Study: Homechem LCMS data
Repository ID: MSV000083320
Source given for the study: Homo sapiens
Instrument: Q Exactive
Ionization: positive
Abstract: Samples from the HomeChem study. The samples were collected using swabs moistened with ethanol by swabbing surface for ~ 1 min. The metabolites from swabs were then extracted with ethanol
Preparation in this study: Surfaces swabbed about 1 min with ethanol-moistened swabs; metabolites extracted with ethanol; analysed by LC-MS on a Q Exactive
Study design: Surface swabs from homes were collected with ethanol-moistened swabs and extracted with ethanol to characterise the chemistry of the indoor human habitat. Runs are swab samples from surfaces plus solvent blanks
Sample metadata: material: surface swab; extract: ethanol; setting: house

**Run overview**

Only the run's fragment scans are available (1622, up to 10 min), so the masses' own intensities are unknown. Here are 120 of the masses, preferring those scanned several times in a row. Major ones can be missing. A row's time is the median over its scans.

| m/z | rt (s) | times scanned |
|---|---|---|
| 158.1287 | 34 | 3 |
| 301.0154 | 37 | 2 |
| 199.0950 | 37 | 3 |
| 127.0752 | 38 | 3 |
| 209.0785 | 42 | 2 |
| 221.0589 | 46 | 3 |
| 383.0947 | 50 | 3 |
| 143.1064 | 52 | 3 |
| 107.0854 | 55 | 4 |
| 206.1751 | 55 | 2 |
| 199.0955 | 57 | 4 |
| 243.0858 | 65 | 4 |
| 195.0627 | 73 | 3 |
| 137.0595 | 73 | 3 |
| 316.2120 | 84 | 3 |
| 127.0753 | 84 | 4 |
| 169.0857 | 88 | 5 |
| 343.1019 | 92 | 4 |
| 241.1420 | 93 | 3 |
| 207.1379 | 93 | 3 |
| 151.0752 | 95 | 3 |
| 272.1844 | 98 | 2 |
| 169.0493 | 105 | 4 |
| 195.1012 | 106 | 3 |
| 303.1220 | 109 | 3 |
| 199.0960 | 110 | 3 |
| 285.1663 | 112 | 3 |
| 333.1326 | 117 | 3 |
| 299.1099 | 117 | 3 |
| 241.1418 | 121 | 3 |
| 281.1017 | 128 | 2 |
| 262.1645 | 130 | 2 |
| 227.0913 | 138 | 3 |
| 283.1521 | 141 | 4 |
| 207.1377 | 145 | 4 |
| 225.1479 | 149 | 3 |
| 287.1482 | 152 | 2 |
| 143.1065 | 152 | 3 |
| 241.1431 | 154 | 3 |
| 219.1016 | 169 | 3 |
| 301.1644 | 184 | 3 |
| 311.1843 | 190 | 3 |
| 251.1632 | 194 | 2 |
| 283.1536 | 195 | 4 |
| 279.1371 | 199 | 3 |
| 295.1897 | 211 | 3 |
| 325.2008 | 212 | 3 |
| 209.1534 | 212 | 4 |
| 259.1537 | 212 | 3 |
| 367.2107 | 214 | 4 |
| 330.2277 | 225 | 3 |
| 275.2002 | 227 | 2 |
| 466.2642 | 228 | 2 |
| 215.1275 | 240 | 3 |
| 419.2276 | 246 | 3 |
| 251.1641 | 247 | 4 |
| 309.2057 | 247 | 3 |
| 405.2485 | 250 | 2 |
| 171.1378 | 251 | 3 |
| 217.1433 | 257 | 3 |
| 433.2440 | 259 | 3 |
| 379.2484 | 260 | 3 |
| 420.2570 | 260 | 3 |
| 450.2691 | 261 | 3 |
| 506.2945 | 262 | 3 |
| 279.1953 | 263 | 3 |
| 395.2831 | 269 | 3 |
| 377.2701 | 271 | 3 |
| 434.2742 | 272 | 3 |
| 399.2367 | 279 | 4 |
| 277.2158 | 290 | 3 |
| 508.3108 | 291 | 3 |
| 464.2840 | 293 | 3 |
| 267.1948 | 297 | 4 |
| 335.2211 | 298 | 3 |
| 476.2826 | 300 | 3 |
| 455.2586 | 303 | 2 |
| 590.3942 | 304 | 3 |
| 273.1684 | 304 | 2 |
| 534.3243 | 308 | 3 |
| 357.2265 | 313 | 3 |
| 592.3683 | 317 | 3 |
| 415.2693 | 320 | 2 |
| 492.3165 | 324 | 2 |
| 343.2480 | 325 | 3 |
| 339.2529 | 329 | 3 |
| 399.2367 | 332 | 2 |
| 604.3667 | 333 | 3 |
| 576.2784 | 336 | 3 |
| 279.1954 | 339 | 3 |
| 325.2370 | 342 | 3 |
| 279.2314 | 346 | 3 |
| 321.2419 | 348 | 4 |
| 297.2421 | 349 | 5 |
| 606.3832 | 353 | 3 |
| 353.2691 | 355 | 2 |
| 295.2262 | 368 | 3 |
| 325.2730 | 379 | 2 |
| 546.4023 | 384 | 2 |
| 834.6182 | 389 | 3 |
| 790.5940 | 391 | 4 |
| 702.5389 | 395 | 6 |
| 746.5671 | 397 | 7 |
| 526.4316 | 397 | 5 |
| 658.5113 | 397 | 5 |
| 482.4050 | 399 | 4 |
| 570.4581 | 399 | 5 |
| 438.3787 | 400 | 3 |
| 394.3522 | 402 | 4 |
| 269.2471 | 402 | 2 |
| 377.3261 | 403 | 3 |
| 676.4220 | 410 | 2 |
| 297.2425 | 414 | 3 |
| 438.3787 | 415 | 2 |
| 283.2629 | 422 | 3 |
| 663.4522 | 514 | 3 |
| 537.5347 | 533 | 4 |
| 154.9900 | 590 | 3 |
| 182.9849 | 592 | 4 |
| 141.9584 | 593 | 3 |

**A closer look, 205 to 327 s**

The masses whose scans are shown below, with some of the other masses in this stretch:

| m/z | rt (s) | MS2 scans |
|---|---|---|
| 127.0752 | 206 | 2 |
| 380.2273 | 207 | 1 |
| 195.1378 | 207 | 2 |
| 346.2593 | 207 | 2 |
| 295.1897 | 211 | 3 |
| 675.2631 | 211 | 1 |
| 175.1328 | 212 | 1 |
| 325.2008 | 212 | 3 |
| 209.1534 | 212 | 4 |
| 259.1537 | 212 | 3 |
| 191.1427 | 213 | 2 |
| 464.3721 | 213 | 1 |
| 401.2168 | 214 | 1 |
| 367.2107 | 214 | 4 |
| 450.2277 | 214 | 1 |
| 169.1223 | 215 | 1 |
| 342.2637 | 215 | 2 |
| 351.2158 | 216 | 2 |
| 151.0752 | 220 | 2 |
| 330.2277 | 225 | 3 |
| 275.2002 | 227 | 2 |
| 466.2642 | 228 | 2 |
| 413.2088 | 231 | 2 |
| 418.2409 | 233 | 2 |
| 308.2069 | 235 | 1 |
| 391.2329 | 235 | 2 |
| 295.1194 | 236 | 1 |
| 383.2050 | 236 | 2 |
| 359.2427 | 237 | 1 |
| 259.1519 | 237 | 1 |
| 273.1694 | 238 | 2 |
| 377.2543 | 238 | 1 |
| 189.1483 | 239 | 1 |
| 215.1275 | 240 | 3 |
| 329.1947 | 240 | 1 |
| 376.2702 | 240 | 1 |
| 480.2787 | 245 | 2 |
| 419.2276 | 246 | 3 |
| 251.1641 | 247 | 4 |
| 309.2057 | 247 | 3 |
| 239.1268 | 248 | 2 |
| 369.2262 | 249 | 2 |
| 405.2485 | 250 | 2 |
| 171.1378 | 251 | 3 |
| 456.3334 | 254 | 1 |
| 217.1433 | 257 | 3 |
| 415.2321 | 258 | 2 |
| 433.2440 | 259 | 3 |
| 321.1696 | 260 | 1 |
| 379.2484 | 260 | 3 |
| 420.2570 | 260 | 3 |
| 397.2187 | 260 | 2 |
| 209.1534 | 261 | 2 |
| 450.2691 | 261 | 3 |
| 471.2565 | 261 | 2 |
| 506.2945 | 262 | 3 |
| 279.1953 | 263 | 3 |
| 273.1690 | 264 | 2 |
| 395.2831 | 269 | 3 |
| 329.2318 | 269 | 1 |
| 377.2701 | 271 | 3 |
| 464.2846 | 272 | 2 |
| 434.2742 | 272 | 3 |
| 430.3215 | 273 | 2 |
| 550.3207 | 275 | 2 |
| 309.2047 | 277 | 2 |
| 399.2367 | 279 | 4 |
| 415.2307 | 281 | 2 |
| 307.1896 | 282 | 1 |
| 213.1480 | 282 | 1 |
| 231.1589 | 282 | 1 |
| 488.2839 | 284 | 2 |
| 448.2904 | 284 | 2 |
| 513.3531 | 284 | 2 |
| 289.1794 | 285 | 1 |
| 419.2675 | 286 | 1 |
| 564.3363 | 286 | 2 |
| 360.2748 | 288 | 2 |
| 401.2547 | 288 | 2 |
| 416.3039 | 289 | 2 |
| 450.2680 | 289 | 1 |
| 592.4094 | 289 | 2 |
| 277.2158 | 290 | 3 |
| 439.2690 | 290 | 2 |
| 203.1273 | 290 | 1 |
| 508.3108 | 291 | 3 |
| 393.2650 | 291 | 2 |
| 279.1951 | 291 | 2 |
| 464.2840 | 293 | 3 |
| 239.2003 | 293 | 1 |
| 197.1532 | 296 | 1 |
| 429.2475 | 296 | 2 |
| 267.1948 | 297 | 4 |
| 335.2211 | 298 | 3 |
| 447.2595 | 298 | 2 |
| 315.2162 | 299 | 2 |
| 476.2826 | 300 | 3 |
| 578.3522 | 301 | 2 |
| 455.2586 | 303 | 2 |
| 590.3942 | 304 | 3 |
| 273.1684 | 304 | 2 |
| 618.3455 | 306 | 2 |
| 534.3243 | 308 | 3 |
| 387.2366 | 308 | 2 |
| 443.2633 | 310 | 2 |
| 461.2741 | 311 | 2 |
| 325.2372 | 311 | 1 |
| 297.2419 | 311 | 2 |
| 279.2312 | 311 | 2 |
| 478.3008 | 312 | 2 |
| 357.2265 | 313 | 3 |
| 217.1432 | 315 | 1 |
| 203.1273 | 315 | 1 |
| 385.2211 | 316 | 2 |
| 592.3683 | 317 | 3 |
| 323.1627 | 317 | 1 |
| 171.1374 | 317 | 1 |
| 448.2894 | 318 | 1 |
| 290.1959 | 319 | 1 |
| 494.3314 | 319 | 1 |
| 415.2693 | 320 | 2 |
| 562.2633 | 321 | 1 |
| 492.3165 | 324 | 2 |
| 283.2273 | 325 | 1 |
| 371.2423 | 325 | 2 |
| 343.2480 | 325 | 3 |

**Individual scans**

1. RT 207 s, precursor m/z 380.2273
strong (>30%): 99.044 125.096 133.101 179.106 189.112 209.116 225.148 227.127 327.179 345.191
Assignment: Neutral losses: H2O + NH3 to 345.191. Formula candidates: C17H34NO8+, score 0.65. Top candidate: [M+NH4]+ of C17H30O8. Under C17H34NO8+: fragment formulas: 345.191 C17H29O7+, 327.179 C17H27O6+, 209.116 C12H17O3+, 189.112 C9H17O4+, 179.106 C11H15O2+, 133.101 C10H13+, 99.044 C5H7O2+.

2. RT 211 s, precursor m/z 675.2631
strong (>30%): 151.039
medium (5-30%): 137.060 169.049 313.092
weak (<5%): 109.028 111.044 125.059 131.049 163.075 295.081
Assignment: Tentatively COc1cc(CC(CO)C(CO)Cc2ccc(OC3OC(COC(=O)c4ccc(O)c(OC)c4)C(O)C(O)C3O)c(OC)c2)ccc1O or a related isomer (C34H42O14, [M+H]+). Confidence 0.52. Class: Lignan glycosides.
Peak assignments:
  137.060 = C8H9O2+
  151.039 = C8H7O3+
  169.049 = C8H9O4+
  313.092 = C14H17O8+
Candidates for C34H42O14 [M+H]+, with the chance of each:
  41% COc1cc(CC(CO)C(CO)Cc2ccc(OC3OC(COC(=O)c4ccc(O)c(OC)c4)C(O)C(O)C3O)c(OC)c2)ccc1O
  59% other

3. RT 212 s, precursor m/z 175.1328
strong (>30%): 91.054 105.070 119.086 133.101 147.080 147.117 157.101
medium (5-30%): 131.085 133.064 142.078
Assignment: Likely formula C9H18O3 ([M+H]+, ion C9H19O3+).

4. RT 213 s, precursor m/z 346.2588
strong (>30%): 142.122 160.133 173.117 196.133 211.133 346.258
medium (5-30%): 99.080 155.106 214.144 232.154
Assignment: Likely formula C18H35NO5 ([M+H]+, ion C18H36NO5+). Confidence 0.89.
Peak assignments:
  99.080 = C6H11O+
  142.122 = C8H16NO+
  155.106 = C9H15O2+
  160.133 = C8H18NO2+
  173.117 = C9H17O3+
  214.144 = C11H20NO3+
  232.154 = C11H22NO4+
  346.258 = precursor

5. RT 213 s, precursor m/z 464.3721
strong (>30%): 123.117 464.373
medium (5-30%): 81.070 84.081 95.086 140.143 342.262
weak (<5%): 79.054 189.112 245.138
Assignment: Tentative composition C28H50NO4+. Confidence 0.65.
Peak assignments:
  79.054 = C6H7+
  81.070 = C6H9+
  84.081 = C5H10N+
  95.086 = C7H11+
  123.117 = C9H15+
  140.143 = C9H18N+
  189.112 = C9H17O4+
  342.262 = C19H36NO4+
  464.373 = precursor

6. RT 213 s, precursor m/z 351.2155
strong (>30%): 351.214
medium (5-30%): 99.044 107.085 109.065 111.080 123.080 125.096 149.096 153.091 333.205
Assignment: Ion formula C20H31O5+; adduct and structure open. This scan alone may not settle the call. Confidence 0.96.
Peak assignments:
  99.044 = C5H7O2+
  107.085 = C8H11+
  109.065 = C7H9O+
  111.080 = C7H11O+
  149.096 = C10H13O+
  153.091 = C9H13O2+
  333.205 = C20H29O4+
  351.214 = precursor

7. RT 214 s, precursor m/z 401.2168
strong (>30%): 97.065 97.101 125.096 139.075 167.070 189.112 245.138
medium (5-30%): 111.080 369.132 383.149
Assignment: Tentative composition C20H33O8+. The call may need more than this one scan. Confidence 0.53.
Peak assignments:
  97.065 = C6H9O+
  97.101 = C7H13+
  111.080 = C7H11O+
  139.075 = C8H11O2+
  167.070 = C9H11O3+
  189.112 = C9H17O4+
  245.138 = C12H21O5+

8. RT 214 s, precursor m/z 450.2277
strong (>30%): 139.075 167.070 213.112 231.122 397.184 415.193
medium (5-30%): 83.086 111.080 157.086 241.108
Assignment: Formula candidates: C24H33FNO6+, score 0.65; C27H32NO5+, score 0.35. Under C24H33FNO6+: fragments: 415.193 C24H28FO5+, 231.122 C11H19O5+, 213.112 C11H17O4+, 157.086 C8H13O3+, 139.075 C8H11O2+, 111.080 C7H11O+, 83.086 C6H11+.

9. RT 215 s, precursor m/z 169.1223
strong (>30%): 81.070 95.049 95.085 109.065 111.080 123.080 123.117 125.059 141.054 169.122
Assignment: Likely formula C10H16O2 ([M+H]+, ion C10H17O2+). Confidence 0.76.
Peak assignments:
  81.070 = C6H9+
  95.049 = C6H7O+
  95.085 = C7H11+
  109.065 = C7H9O+
  111.080 = C7H11O+
  123.117 = C9H15+
  125.059 = C7H9O2+
  169.122 = precursor

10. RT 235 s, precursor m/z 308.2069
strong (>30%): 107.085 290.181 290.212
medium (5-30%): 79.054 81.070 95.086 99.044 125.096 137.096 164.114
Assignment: Small ions: 107.085 C8H11+, 99.044 C5H7O2+, 95.086 C7H11+, 81.070 C6H9+, 79.054 C6H7+.

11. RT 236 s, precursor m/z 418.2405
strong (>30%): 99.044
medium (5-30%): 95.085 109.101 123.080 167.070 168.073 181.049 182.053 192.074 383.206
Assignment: Tentative composition C16H32N7O6+. This ion alone may not settle the call. Confidence 0.59.
Peak assignments:
  95.085 = C7H11+
  99.044 = C5H7O2+
  109.101 = C8H13+
  167.070 = C9H11O3+
  181.049 = C9H9O4+

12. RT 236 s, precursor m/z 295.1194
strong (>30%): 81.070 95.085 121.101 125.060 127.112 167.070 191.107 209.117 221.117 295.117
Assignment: Tentative composition C15H19O6+. Confidence 0.79.
Peak assignments:
  81.070 = C6H9+
  95.085 = C7H11+
  125.060 = C7H9O2+
  127.112 = C8H15O+
  167.070 = C9H11O3+
  191.107 = C12H15O2+
  209.117 = C12H17O3+
  221.117 = C13H17O3+
  295.117 = precursor
Candidates for C15H18O6 [M+H]+, with the chance of each:
  12% Tutin, C=C(C)C1C2OC(=O)C1C1(O)C3OC3C3(CO3)C1(C)C2O
  4% Corianin, C=C(C)C1C2OC(=O)C1C1(O)C3OC3C3(O)COC2C31C
  84% other

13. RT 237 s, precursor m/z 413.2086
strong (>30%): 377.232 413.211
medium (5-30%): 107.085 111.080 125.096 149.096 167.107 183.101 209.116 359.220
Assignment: Tentative composition C20H33N2O5S+. This scan alone may not settle the call. Confidence 0.71.
Peak assignments:
  107.085 = C8H11+
  111.080 = C7H11O+
  149.096 = C10H13O+
  167.107 = C10H15O2+
  183.101 = C10H15O3+
  413.211 = precursor

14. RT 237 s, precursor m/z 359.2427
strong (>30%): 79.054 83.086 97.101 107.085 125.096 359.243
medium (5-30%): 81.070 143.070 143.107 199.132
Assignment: Tentative composition C19H35O6+. The call may need more than this one scan. Confidence 0.50.
Peak assignments:
  79.054 = C6H7+
  81.070 = C6H9+
  83.086 = C6H11+
  97.101 = C7H13+
  107.085 = C8H11+
  143.070 = C7H11O3+
  143.107 = C8H15O2+
  199.132 = C11H19O3+
  359.243 = precursor

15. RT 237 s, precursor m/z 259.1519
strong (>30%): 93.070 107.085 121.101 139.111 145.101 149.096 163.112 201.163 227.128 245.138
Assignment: Likely formula C13H22O5 ([M+H]+, ion C13H23O5+). Confidence 0.88.
Peak assignments:
  93.070 = C7H9+
  107.085 = C8H11+
  139.111 = C9H15O+
  145.101 = C11H13+
  149.096 = C10H13O+
  163.112 = C11H15O+
  227.128 = C12H19O4+
  245.138 = C12H21O5+

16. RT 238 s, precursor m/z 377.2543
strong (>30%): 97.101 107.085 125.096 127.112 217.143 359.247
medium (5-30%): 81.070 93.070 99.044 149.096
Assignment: Small ions: 149.096 C10H13O+, 127.112 C8H15O+, 107.085 C8H11+, 99.044 C5H7O2+, 97.101 C7H13+, 93.070 C7H9+, 81.070 C6H9+.

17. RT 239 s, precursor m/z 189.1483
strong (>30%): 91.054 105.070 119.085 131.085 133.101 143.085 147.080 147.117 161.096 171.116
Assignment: Likely formula C10H20O3 ([M+H]+, ion C10H21O3+).

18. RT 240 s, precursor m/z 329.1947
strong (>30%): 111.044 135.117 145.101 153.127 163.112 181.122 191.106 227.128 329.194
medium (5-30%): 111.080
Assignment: Tentative composition C17H29O6+. The call may need more than this one scan. Confidence 0.70.
Peak assignments:
  111.044 = C6H7O2+
  111.080 = C7H11O+
  135.117 = C10H15+
  145.101 = C11H13+
  153.127 = C10H17O+
  163.112 = C11H15O+
  181.122 = C11H17O2+
  227.128 = C12H19O4+
  329.194 = precursor

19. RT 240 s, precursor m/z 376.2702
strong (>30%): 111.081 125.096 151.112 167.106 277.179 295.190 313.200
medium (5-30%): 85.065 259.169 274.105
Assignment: Small ions: 151.112 C10H15O+, 111.081 C7H11O+, 85.065 C5H9O+. Formula candidates: C19H38NO6+, score 0.36.

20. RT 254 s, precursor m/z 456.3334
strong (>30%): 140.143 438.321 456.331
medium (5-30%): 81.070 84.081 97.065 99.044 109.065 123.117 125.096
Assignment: Likely formula C25H45NO6 ([M+H]+, ion C25H46NO6+). Confidence 0.89. Class: Fatty Acyls.
Peak assignments:
  81.070 = C6H9+
  84.081 = C5H10N+
  97.065 = C6H9O+
  99.044 = C5H7O2+
  109.065 = C7H9O+
  123.117 = C9H15+
  140.143 = C9H18N+
  438.321 = C25H44NO5+
  456.331 = precursor

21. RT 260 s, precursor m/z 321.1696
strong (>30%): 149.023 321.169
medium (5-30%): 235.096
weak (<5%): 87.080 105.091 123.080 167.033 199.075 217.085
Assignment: Tentative composition C18H25O5+. Confidence 0.83.
Peak assignments:
  87.080 = C5H11O+
  149.023 = C8H5O3+
  235.096 = C13H15O4+
  321.169 = precursor
Candidates, with the chance of each:
  6% bis(3-hydroxy-2,2-dimethylpropyl) benzene-1,2-dicarboxylate, CC(C)(CO)COC(=O)c1ccccc1C(=O)OCC(C)(C)CO as [M+H-H2O]+
  4% O=C1OCCCCCOCCCCCOC(=O)c2ccccc21 as [M+H]+ (in silico)
  90% other

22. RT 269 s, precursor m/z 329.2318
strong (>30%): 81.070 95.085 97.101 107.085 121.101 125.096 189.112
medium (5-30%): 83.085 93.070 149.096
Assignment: Likely formula C18H32O5 ([M+H]+, ion C18H33O5+). Confidence 0.88.
Peak assignments:
  81.070 = C6H9+
  83.085 = C6H11+
  93.070 = C7H9+
  95.085 = C7H11+
  97.101 = C7H13+
  107.085 = C8H11+
  149.096 = C10H13O+
  189.112 = C9H17O4+

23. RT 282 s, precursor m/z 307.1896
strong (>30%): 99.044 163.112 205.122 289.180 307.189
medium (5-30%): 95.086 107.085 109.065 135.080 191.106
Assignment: Tentatively the lipid FA 18:5;O2 (C18H26O4, [M+H]+). Confidence 0.64.
Peak assignments:
  95.086 = C7H11+
  99.044 = C5H7O2+
  107.085 = C8H11+
  109.065 = C7H9O+
  163.112 = C11H15O+
  191.106 = C12H15O2+
  205.122 = C13H17O2+
  289.180 = C18H25O3+
  307.189 = precursor

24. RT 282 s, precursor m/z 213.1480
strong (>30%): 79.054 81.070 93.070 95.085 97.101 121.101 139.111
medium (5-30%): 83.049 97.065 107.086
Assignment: Level 3: related to the [M+H-H2O]+ ion of 10-Methoxy-10-oxodecanoic acid, COC(=O)CCCCCCCCC(=O)O, with +CH2 (+14.0157 Da). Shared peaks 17, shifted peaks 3. That gives C12H21O3+. The formula is firmer than the structure.
Peak assignments:
  79.054 = C6H7+
  81.070 = C6H9+
  83.049 = C5H7O+
  93.070 = C7H9+
  95.085 = C7H11+
  97.065 = C6H9O+
  97.101 = C7H13+
  107.086 = C8H11+
  139.111 = C9H15O+

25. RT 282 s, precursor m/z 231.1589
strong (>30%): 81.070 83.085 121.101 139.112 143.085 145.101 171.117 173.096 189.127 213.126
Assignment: Likely formula C12H22O4 ([M+H]+, ion C12H23O4+). Confidence 0.93.
Peak assignments:
  81.070 = C6H9+
  83.085 = C6H11+
  139.112 = C9H15O+
  143.085 = C11H11+
  145.101 = C11H13+

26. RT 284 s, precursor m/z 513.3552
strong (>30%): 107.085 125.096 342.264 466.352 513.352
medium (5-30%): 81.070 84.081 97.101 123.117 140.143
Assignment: Small ions: 140.143 C9H18N+, 123.117 C9H15+, 107.085 C8H11+, 97.101 C7H13+, 84.081 C5H10N+, 81.070 C6H9+.

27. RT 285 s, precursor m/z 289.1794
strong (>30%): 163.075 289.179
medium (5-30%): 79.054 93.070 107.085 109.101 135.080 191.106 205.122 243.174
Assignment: Appears at about the same time as scan 23, and together they fit one molecule, C18H26O4, as [M+H]+ there and [M+H-H2O]+ here. The ion is then C18H25O3+.
Peak assignments:
  79.054 = C6H7+
  93.070 = C7H9+
  107.085 = C8H11+
  109.101 = C8H13+
  163.075 = C10H11O2+
  191.106 = C12H15O2+
  205.122 = C13H17O2+
  243.174 = C17H23O+
  289.179 = precursor

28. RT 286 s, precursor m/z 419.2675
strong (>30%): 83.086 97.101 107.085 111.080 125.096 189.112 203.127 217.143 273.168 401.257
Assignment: Neutral losses: H2O to 401.257. Small ions: 111.080 C7H11O+, 107.085 C8H11+, 97.101 C7H13+, 83.086 C6H11+. Formula candidates: C19H39N4O4S+, score 0.10.

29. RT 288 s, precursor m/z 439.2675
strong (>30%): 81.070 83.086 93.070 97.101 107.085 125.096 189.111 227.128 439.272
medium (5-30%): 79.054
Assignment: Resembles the [M+H-H2O]+ spectrum of FA 18:3;O2 (m/z 293.2111); the precursor differs by +C6H10O4. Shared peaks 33, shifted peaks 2. That gives C24H39O7+. The link is tentative.
Peak assignments:
  79.054 = C6H7+
  81.070 = C6H9+
  83.086 = C6H11+
  93.070 = C7H9+
  97.101 = C7H13+
  107.085 = C8H11+
  227.128 = C12H19O4+
  439.272 = precursor

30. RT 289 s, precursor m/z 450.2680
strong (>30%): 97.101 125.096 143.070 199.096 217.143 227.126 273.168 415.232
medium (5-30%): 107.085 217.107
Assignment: Likely formula C21H36O9 ([M+NH4]+, ion C21H40NO9+). Confidence 0.94.
Peak assignments:
  97.101 = C7H13+
  107.085 = C8H11+
  143.070 = C7H11O3+
  199.096 = C10H15O4+
  217.107 = C10H17O5+
  217.143 = C11H21O4+
  273.168 = C14H25O5+
  415.232 = C21H35O8+

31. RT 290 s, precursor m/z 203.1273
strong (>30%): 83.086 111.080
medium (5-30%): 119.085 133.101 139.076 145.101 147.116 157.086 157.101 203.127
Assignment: Likely formula C10H18O4 ([M+H]+, ion C10H19O4+). This scan alone may not settle the call. Confidence 0.88.
Peak assignments:
  83.086 = C6H11+
  111.080 = C7H11O+
  119.085 = C9H11+
  139.076 = C8H11O2+
  157.086 = C8H13O3+
  203.127 = precursor
Candidates for C10H18O4 [M+H]+, with the chance of each:
  37% 8-ethoxy-8-oxooctanoic acid, CCOC(=O)CCCCCCC(=O)O
  5% Sebacic acid, O=C(O)CCCCCCCCC(=O)O
  58% other

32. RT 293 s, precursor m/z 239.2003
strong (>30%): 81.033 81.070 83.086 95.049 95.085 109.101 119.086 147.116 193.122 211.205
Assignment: Ion formula C15H27O2+; adduct and structure open. Confidence 1.00.
Peak assignments:
  81.033 = C5H5O+
  81.070 = C6H9+
  83.086 = C6H11+
  95.049 = C6H7O+
  95.085 = C7H11+
  109.101 = C8H13+
  119.086 = C9H11+
  211.205 = C14H27O+

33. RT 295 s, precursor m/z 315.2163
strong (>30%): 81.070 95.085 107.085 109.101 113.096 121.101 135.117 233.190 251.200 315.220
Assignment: Ion formula C17H31O5+; adduct and structure open. Confidence 1.00.
Peak assignments:
  81.070 = C6H9+
  95.085 = C7H11+
  107.085 = C8H11+
  109.101 = C8H13+
  113.096 = C7H13O+
  135.117 = C10H15+
  233.190 = C16H25O+
  251.200 = C16H27O2+

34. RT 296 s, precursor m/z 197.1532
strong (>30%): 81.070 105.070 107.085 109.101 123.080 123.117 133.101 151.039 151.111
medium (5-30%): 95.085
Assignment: Ion formula C12H21O2+; adduct and structure open. Confidence 1.00.
Peak assignments:
  81.070 = C6H9+
  95.085 = C7H11+
  105.070 = C8H9+
  107.085 = C8H11+
  109.101 = C8H13+
  123.117 = C9H15+
  133.101 = C10H13+
  151.111 = C10H15O+

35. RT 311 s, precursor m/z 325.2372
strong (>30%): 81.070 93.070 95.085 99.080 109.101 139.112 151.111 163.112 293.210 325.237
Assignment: Likely formula C19H32O4 ([M+H]+, ion C19H33O4+). Confidence 0.95. Class: Fatty Acyls.
Peak assignments:
  81.070 = C6H9+
  93.070 = C7H9+
  95.085 = C7H11+
  99.080 = C6H11O+
  109.101 = C8H13+
  139.112 = C9H15O+
  151.111 = C10H15O+
  163.112 = C11H15O+
  293.210 = C18H29O3+
  325.237 = precursor

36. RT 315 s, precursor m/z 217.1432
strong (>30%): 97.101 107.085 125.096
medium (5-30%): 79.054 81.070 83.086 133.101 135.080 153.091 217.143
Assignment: Ion formula C11H21O4+; adduct and structure open. Confidence 1.00.
Peak assignments:
  79.054 = C6H7+
  81.070 = C6H9+
  83.086 = C6H11+
  97.101 = C7H13+
  107.085 = C8H11+
  133.101 = C10H13+
  153.091 = C9H13O2+
  217.143 = precursor

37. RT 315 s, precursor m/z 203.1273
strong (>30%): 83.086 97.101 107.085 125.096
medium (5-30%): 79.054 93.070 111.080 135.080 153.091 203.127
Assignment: [M+H]+ of C10H18O4; best candidate, uncertain: COC(=O)CCCCCCCC(=O)O. Confidence 0.64.
Peak assignments:
  79.054 = C6H7+
  83.086 = C6H11+
  93.070 = C7H9+
  97.101 = C7H13+
  107.085 = C8H11+
  111.080 = C7H11O+
  153.091 = C9H13O2+
  203.127 = precursor
Candidates for C10H18O4 [M+H]+, with the chance of each:
  64% COC(=O)CCCCCCCC(=O)O
  9% Sebacic acid, O=C(O)CCCCCCCCC(=O)O
  27% other

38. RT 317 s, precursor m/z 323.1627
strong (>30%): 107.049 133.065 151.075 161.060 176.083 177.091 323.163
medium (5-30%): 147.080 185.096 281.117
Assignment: Formula candidates: C21H23O3+, score 0.53. Under C21H23O3+: assigned product ions: 281.117 C18H17O3+, 185.096 C13H13O+, 177.091 C11H13O2+, 161.060 C10H9O2+, 151.075 C9H11O2+, 147.080 C10H11O+, 133.065 C9H9O+, 107.049 C7H7O+.

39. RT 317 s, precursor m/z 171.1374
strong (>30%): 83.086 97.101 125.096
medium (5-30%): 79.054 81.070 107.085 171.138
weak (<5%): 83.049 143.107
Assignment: Tentatively the lipid FA 8:1 ethyl ester (C10H18O2, [M+H]+). Confidence 0.57.
Peak assignments:
  79.054 = C6H7+
  81.070 = C6H9+
  83.086 = C6H11+
  97.101 = C7H13+
  107.085 = C8H11+
  171.138 = precursor

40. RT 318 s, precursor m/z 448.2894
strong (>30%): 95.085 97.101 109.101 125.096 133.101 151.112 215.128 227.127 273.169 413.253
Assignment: Tentative composition C22H42NO8+. Confidence 0.62.
Peak assignments:
  95.085 = C7H11+
  97.101 = C7H13+
  109.101 = C8H13+
  133.101 = C10H13+
  151.112 = C10H15O+
  215.128 = C11H19O4+
  227.127 = C12H19O4+
  273.169 = C14H25O5+
  413.253 = C22H37O7+

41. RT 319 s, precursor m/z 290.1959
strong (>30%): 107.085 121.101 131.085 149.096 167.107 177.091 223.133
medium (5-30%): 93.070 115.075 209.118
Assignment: Likely formula C14H24O5 ([M+NH4]+, ion C14H28NO5+). Confidence 0.97.
Peak assignments:
  93.070 = C7H9+
  107.085 = C8H11+
  115.075 = C6H11O2+
  131.085 = C10H11+
  149.096 = C10H13O+
  177.091 = C11H13O2+
  209.118 = C12H17O3+
  223.133 = C13H19O3+

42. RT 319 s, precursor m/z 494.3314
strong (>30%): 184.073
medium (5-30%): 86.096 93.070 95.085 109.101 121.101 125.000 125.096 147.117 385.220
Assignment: Small ions: 147.117 C11H15+, 109.101 C8H13+, 95.085 C7H11+, 93.070 C7H9+, 86.096 C5H12N+.

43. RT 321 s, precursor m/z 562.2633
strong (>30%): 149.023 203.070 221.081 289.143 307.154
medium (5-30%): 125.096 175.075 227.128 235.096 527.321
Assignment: Likely formula C29H36O10 ([M+NH4]+, ion C29H40NO10+). Confidence 0.91.
Peak assignments:
  149.023 = C8H5O3+
  175.075 = C11H11O2+
  203.070 = C12H11O3+
  221.081 = C12H13O4+
  227.128 = C12H19O4+
  235.096 = C13H15O4+
  289.143 = C17H21O4+
  307.154 = C17H23O5+

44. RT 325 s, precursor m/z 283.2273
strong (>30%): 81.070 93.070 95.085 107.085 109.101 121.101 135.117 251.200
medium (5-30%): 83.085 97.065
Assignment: Tentatively the lipid FA 16:2;O methyl ester (C17H30O3, [M+H]+). Confidence 0.79.
Peak assignments:
  81.070 = C6H9+
  83.085 = C6H11+
  93.070 = C7H9+
  95.085 = C7H11+
  97.065 = C6H9O+
  107.085 = C8H11+
  109.101 = C8H13+
  135.117 = C10H15+
  251.200 = C16H27O2+

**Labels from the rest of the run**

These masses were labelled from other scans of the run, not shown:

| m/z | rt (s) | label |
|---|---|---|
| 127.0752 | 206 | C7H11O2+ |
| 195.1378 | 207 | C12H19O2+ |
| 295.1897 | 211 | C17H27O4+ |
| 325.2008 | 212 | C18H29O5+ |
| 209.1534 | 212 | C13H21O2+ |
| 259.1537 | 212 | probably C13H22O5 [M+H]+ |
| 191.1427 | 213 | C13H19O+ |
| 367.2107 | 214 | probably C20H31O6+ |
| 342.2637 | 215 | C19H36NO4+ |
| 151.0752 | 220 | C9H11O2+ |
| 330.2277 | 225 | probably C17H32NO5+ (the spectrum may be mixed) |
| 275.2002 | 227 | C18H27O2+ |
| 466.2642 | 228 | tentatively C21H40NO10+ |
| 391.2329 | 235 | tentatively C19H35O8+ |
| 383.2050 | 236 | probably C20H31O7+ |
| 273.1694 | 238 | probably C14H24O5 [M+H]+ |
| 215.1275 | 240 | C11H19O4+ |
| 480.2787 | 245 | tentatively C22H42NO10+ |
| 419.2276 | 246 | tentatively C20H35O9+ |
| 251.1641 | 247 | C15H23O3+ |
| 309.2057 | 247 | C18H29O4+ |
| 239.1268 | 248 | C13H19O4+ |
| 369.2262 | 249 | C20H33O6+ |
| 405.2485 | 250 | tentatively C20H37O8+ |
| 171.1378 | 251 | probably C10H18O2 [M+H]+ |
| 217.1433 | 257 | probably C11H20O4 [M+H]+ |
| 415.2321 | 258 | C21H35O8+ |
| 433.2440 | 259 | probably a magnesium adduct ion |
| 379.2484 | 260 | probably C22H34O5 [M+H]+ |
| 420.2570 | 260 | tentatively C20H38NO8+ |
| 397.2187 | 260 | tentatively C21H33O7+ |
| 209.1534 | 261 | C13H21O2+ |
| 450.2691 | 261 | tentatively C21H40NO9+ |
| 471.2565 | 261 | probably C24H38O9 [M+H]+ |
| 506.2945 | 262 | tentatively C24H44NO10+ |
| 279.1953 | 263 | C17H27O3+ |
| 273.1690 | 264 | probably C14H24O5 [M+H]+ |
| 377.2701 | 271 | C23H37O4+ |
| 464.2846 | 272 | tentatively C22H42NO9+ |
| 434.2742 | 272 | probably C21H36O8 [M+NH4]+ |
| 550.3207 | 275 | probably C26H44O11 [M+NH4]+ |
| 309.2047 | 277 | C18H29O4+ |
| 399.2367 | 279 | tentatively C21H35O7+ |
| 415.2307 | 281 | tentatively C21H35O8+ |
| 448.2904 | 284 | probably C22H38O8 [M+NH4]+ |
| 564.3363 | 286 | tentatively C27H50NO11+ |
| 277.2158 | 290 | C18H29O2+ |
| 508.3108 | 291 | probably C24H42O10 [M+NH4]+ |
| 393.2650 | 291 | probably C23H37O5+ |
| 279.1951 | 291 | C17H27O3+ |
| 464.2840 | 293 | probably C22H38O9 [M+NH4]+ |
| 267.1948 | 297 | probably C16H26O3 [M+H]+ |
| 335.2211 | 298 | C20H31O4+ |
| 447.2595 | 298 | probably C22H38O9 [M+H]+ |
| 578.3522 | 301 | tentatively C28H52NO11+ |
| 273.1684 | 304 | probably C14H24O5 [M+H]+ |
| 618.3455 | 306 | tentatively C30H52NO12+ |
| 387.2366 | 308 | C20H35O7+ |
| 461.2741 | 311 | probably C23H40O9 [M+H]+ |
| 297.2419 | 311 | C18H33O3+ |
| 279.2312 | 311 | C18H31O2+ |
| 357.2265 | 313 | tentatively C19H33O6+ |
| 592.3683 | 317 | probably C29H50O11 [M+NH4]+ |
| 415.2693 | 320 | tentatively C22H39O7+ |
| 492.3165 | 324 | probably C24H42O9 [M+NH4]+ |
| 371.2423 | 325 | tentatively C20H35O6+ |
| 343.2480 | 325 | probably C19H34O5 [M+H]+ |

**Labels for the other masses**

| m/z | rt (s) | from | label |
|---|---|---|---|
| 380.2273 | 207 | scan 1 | no label |
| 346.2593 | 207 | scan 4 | probably C18H35NO5 [M+H]+ |
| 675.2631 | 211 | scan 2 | tentatively COc1cc(CC(CO)C(CO)Cc2ccc(OC3OC(COC(=O)c4ccc(O)c(OC)c4)C(O)C(O)C3O)c(OC)c2)ccc1O or an isomer, C34H42O14 [M+H]+ |
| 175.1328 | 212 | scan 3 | probably C9H18O3 [M+H]+ |
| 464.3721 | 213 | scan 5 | tentatively C28H50NO4+ |
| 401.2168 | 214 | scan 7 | tentatively C20H33O8+ |
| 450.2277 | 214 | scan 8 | no label |
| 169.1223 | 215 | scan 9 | probably C10H16O2 [M+H]+ |
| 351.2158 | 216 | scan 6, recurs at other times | probably C20H31O5+ (perhaps background, or a peak's tail) |
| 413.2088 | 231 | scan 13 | tentatively C20H33N2O5S+ |
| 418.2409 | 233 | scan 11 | tentatively C16H32N7O6+ |
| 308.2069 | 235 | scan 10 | no label |
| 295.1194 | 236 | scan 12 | tentatively C15H19O6+ |
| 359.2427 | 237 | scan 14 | tentatively C19H35O6+ |
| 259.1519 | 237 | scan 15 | probably C13H22O5 [M+H]+ |
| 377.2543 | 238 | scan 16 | no label |
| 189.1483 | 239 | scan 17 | probably C10H20O3 [M+H]+ |
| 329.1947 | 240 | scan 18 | tentatively C17H29O6+ |
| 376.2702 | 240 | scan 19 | no label |
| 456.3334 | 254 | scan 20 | probably C25H45NO6 [M+H]+ |
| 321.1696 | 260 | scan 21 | tentatively C18H25O5+ |
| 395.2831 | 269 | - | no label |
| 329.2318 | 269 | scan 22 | probably C18H32O5 [M+H]+ |
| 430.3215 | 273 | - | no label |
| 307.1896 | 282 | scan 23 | tentatively FA 18:5;O2, C18H26O4 [M+H]+ |
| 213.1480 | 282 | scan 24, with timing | probably [M+H-H2O]+ of the molecule that gives 231.1589 (C12H22O4) |
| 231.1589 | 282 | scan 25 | probably C12H22O4 [M+H]+ |
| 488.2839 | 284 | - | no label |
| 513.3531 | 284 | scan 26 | no label |
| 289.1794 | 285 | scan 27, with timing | probably [M+H-H2O]+ of the molecule that gives 307.1896 (tentatively FA 18:5;O2) |
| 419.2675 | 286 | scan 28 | no label |
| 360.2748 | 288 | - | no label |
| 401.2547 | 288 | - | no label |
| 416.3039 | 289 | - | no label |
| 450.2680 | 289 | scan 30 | probably C21H36O9 [M+NH4]+ |
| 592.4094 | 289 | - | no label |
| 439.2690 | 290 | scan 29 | C24H39O7+ |
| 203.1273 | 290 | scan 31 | probably C10H18O4 [M+H]+ |
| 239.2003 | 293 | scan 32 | C15H27O2+ |
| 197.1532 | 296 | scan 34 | C12H21O2+ |
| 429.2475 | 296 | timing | probably [M+H-H2O]+ of the molecule that gives 447.2595 (C22H38O9) |
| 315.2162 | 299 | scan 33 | C17H31O5+ |
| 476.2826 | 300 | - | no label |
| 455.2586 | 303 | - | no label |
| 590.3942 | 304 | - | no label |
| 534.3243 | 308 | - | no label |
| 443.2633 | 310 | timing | probably [M+H-H2O]+ of the molecule that gives 461.2741 (C23H40O9) |
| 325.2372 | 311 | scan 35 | probably C19H32O4 [M+H]+ |
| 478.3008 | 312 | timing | probably [M+NH4]+ of the molecule that gives 461.2741 (C23H40O9) |
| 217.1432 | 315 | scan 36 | C11H21O4+ |
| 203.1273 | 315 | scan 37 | tentatively COC(=O)CCCCCCCC(=O)O, C10H18O4 [M+H]+ |
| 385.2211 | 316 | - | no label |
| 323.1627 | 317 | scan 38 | no label |
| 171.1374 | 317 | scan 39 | tentatively FA 8:1 ethyl ester, C10H18O2 [M+H]+ |
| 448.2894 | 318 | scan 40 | tentatively C22H42NO8+ |
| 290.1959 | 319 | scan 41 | probably C14H24O5 [M+NH4]+ |
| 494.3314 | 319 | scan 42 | no label |
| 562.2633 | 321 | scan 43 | probably C29H36O10 [M+NH4]+ |
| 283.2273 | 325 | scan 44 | tentatively FA 16:2;O methyl ester, C17H30O3 [M+H]+ |

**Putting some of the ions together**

- At 282 s, 2 masses probably come from one molecule, tentatively FA 18:5;O2 (C18H26O4): 307.1896 [M+H]+ and 289.1794 [M+H-H2O]+.
- At 282 s, 2 masses probably come from one molecule, C12H22O4: 231.1589 [M+H]+ and 213.1480 [M+H-H2O]+.
- At 298 s, 2 masses probably come from one molecule, C22H38O9: 447.2595 [M+H]+ and 429.2475 [M+H-H2O]+.
- At 311 s, 3 masses probably come from one molecule, C23H40O9: 461.2741 [M+H]+, 478.3008 [M+NH4]+ and 443.2633 [M+H-H2O]+.